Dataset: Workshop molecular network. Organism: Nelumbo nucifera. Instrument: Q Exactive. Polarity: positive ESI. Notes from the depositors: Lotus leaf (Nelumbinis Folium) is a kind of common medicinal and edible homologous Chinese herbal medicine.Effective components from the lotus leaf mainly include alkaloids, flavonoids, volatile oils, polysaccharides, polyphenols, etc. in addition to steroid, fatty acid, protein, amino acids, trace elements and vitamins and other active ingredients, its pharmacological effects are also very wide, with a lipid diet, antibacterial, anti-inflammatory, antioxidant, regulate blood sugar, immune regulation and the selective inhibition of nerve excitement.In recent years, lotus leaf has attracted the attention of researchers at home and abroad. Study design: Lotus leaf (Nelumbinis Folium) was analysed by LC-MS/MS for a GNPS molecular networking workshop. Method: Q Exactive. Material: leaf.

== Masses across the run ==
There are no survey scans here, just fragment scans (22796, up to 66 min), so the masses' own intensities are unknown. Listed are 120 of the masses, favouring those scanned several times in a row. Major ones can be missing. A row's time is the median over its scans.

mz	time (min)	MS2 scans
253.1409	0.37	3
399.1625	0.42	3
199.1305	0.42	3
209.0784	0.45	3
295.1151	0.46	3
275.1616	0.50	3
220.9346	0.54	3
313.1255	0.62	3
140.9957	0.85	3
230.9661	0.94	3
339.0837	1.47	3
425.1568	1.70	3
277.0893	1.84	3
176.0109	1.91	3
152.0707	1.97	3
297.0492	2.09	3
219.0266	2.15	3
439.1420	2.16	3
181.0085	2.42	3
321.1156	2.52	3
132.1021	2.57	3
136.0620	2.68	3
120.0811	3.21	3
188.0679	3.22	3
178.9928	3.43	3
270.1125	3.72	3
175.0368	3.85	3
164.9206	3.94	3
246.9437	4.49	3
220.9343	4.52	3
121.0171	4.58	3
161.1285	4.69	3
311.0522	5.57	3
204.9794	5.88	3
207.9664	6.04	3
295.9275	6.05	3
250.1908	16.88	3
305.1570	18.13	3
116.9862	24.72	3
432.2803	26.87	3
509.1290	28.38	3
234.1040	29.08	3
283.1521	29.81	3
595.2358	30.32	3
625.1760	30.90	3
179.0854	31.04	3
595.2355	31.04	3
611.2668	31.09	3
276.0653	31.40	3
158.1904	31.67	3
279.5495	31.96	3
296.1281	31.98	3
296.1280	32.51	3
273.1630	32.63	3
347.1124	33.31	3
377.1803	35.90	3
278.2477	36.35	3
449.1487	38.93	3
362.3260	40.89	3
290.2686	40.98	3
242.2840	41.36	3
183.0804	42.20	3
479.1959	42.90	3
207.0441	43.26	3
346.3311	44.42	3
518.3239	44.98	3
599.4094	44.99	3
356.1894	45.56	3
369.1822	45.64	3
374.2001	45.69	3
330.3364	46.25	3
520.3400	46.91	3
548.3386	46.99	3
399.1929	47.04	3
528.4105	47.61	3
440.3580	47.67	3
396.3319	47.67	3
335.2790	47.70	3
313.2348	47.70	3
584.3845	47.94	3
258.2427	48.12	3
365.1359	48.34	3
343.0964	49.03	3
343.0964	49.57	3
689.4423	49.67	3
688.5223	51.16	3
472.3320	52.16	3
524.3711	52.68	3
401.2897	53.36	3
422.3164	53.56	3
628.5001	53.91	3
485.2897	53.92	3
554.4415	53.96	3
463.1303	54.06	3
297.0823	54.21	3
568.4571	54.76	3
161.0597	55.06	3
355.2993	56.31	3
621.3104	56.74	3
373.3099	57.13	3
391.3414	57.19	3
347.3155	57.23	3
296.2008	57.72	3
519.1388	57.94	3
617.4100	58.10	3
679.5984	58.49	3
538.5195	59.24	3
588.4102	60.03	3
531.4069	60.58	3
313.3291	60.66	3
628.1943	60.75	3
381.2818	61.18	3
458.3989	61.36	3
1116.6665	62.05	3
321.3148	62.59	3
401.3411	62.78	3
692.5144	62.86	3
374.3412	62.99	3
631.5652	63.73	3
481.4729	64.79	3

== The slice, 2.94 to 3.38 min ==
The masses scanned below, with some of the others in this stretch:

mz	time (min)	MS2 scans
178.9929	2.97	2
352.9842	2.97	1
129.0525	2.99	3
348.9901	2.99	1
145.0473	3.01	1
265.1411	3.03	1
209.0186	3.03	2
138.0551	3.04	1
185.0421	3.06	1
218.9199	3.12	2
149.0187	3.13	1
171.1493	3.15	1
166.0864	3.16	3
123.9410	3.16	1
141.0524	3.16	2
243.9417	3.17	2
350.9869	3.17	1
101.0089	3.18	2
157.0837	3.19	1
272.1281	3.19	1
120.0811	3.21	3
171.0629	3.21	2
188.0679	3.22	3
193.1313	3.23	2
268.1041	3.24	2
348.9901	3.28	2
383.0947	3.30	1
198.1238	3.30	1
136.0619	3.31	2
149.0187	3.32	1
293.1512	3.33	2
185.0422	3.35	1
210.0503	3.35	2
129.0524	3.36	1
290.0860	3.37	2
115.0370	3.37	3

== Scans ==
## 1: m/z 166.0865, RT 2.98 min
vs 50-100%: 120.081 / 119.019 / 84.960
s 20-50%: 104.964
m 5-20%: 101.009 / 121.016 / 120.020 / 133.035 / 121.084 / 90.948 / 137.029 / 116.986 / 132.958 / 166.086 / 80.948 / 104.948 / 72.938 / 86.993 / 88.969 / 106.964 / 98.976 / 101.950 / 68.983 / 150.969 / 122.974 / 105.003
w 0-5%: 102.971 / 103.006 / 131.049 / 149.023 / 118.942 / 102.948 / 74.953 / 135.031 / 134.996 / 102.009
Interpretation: Ion formula probably C9H12NO2+. Much of the strong signal is not assigned to this ion.

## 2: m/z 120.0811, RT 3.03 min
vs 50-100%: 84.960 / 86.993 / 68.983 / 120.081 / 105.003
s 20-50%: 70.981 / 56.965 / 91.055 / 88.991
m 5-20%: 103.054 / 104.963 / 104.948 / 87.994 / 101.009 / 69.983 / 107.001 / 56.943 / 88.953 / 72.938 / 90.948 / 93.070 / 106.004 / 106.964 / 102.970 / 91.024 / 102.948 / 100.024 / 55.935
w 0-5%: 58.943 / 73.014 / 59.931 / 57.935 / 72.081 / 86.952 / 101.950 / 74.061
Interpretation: Ion formula probably C8H10N+. May be an in-source fragment. Much of the strong signal is not assigned to this ion.

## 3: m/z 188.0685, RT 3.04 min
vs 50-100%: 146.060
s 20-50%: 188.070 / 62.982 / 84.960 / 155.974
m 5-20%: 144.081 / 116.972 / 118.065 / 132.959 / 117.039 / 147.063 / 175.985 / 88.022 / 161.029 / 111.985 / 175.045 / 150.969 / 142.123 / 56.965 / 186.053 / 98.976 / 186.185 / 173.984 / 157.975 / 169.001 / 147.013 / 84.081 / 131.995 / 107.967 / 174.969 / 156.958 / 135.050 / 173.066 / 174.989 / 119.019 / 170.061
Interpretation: Ion formula probably C9H11NNaO2+. This ion alone may not settle the call.

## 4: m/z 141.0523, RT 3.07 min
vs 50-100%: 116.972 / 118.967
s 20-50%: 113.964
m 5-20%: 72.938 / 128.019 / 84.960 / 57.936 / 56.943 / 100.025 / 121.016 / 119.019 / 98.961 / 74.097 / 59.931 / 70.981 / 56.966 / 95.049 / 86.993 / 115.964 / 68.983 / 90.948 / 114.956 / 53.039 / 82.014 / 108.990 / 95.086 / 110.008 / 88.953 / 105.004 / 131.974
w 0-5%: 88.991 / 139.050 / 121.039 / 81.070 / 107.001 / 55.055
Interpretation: Unknown.

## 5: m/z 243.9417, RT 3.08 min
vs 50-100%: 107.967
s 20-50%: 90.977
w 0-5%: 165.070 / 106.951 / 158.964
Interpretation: Likely inorganic or metal-containing ion.

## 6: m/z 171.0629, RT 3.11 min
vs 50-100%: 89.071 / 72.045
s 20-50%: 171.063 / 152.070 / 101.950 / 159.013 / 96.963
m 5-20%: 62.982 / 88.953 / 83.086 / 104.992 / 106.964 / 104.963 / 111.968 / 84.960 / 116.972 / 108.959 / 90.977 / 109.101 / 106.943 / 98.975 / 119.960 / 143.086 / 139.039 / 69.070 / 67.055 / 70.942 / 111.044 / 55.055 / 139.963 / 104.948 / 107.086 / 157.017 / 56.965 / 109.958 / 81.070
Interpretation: Ion formula probably C6H12NaO4+. This spectrum alone may not be enough to confirm it. Much of the strong signal is not assigned to this ion.

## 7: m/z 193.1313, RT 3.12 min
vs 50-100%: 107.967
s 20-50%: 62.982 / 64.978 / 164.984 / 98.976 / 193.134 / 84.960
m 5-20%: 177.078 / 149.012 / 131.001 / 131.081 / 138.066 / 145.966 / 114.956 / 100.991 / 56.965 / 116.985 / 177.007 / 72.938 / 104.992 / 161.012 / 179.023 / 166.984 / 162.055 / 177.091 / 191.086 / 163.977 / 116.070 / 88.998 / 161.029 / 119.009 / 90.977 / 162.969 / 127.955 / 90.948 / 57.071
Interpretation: Ion formula probably C9H18N2NaO+. This ion alone may not settle the call.

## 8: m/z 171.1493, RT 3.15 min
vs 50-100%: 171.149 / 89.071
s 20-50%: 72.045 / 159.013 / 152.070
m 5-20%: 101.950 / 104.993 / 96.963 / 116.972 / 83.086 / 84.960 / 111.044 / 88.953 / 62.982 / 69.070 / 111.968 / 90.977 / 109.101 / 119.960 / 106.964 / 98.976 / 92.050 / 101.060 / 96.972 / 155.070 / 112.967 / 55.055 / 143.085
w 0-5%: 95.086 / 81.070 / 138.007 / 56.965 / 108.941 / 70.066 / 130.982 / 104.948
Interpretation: Likely formula C9H18N2O ([M+H]+, ion C9H19N2O+).

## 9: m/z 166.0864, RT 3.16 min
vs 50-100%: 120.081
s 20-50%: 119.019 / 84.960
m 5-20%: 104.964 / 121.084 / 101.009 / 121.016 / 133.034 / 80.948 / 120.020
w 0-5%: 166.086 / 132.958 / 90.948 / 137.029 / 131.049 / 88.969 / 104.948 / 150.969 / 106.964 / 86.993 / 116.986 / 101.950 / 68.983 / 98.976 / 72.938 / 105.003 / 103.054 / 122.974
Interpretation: Likely formula C9H11NO2 ([M+H]+, ion C9H12NO2+).
Annotated peaks: 120.081: C8H10N+; 166.086: precursor
Candidates, with the chance of each: Cinnamic acid, O=C(O)C=Cc1ccccc1 as [M+NH4]+ (0.14); Phenylalanine, NC(Cc1ccccc1)C(=O)O as [M+H]+ (0.10); something else (0.76)

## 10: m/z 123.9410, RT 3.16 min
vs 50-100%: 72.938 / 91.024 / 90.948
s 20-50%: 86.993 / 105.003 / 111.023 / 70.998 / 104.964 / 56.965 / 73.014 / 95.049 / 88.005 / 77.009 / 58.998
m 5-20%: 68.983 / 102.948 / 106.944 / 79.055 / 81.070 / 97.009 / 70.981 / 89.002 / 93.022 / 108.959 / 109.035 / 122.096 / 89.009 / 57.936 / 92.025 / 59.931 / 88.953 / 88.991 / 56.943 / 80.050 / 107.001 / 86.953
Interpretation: No annotation.

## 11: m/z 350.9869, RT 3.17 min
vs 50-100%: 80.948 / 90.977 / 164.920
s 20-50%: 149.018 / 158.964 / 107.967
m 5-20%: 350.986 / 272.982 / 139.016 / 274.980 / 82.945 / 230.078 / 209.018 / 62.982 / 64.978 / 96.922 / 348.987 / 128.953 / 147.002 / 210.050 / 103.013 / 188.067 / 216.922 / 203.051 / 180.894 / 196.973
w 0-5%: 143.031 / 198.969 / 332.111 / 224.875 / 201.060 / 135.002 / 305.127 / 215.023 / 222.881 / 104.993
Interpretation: Likely inorganic or metal-containing ion.

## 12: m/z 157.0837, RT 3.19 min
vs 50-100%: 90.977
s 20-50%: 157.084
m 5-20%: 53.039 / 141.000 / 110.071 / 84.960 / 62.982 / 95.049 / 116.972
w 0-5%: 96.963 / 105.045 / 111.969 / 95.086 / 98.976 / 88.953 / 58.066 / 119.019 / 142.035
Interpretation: By mass alone: 110.071 C5H8N3+.

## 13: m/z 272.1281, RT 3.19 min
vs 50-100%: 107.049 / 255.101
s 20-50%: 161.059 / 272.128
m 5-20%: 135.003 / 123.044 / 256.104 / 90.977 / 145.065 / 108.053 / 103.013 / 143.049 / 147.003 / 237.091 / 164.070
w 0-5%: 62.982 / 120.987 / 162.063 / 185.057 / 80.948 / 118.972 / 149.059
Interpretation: Composition C16H18NO3+; not identified further. Class: Isoquinolines and derivatives.
Annotated peaks: 107.049: C7H7O+; 123.044: C7H7O2+; 143.049: C10H7O+; 145.065: C10H9O+; 161.059: C10H9O2+; 164.070: C9H10NO2+; 237.091: C16H13O2+; 255.101: C16H15O3+; 272.128: precursor

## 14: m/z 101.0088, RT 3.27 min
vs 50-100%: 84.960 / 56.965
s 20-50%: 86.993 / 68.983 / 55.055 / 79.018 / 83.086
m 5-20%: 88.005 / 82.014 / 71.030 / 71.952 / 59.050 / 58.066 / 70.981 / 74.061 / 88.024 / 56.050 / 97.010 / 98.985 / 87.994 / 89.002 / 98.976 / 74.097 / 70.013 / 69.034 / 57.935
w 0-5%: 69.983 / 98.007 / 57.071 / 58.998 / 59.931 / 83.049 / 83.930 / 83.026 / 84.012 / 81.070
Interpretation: Losses from the precursor: CH4O to 68.983.

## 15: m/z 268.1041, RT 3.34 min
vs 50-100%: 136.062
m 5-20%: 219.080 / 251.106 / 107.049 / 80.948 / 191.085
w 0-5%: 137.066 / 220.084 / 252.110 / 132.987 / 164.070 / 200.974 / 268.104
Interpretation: Likely formula C10H13N5O4 ([M+H]+, ion C10H14N5O4+).
Annotated peaks: 107.049: C7H7O+; 136.062: C5H6N5+; 268.104: precursor
Candidates for C10H13N5O4 [M+H]+, with the chance of each: Adenosine, Nc1ncnc2c1ncn2C1OC(CO)C(O)C1O (0.17); something else (0.83)

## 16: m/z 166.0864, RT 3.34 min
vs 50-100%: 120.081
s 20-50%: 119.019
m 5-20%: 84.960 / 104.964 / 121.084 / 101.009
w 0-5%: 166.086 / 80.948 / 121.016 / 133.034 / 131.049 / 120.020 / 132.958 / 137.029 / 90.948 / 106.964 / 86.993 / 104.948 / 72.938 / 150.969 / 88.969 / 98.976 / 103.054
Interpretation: Composition C9H12NO2+; not identified further.
Annotated peaks: 120.081: C8H10N+; 166.086: precursor
Candidates, with the chance of each: Cinnamic acid, O=C(O)C=Cc1ccccc1 as [M+NH4]+ (0.25); Phenylalanine, NC(Cc1ccccc1)C(=O)O as [M+H]+ (0.10); something else (0.65)

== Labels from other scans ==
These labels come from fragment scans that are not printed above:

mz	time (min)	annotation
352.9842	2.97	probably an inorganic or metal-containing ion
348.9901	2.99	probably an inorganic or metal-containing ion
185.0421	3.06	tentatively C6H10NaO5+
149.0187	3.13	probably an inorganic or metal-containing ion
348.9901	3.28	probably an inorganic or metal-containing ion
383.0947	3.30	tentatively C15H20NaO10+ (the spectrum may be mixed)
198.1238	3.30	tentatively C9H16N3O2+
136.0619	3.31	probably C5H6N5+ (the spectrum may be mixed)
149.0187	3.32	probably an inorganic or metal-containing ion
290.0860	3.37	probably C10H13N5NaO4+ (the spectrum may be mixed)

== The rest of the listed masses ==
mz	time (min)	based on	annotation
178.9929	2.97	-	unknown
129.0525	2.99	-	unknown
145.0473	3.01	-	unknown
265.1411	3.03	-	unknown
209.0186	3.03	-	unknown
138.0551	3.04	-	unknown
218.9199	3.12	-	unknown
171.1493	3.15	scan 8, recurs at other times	probably C9H18N2O [M+H]+ (perhaps background, or a peak's tail)
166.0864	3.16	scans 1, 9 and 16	probably C9H11NO2 [M+H]+
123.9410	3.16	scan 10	unknown
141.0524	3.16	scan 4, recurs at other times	unknown (perhaps background, or a peak's tail)
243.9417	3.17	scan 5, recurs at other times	probably an inorganic or metal-containing ion (perhaps background, or a peak's tail)
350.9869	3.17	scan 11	probably an inorganic or metal-containing ion
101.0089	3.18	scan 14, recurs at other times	unknown (perhaps background, or a peak's tail)
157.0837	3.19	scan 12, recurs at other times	unknown (perhaps background, or a peak's tail)
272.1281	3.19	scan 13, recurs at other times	C16H18NO3+ (perhaps background, or a peak's tail)
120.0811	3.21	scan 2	tentatively C8H10N+ (the spectrum may be mixed)
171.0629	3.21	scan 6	tentatively C6H12NaO4+ (the spectrum may be mixed)
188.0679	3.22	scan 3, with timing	probably [M+Na]+ of the molecule that gives 166.0864 (C9H11NO2)
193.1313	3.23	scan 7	tentatively C9H18N2NaO+
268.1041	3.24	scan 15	probably C10H13N5O4 [M+H]+
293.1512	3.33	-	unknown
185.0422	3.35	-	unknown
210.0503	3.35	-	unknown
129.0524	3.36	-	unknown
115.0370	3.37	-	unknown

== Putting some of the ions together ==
- At 3.16 min, 2 masses probably come from one molecule, C9H11NO2: 166.0864 [M+H]+ and 188.0679 [M+Na]+.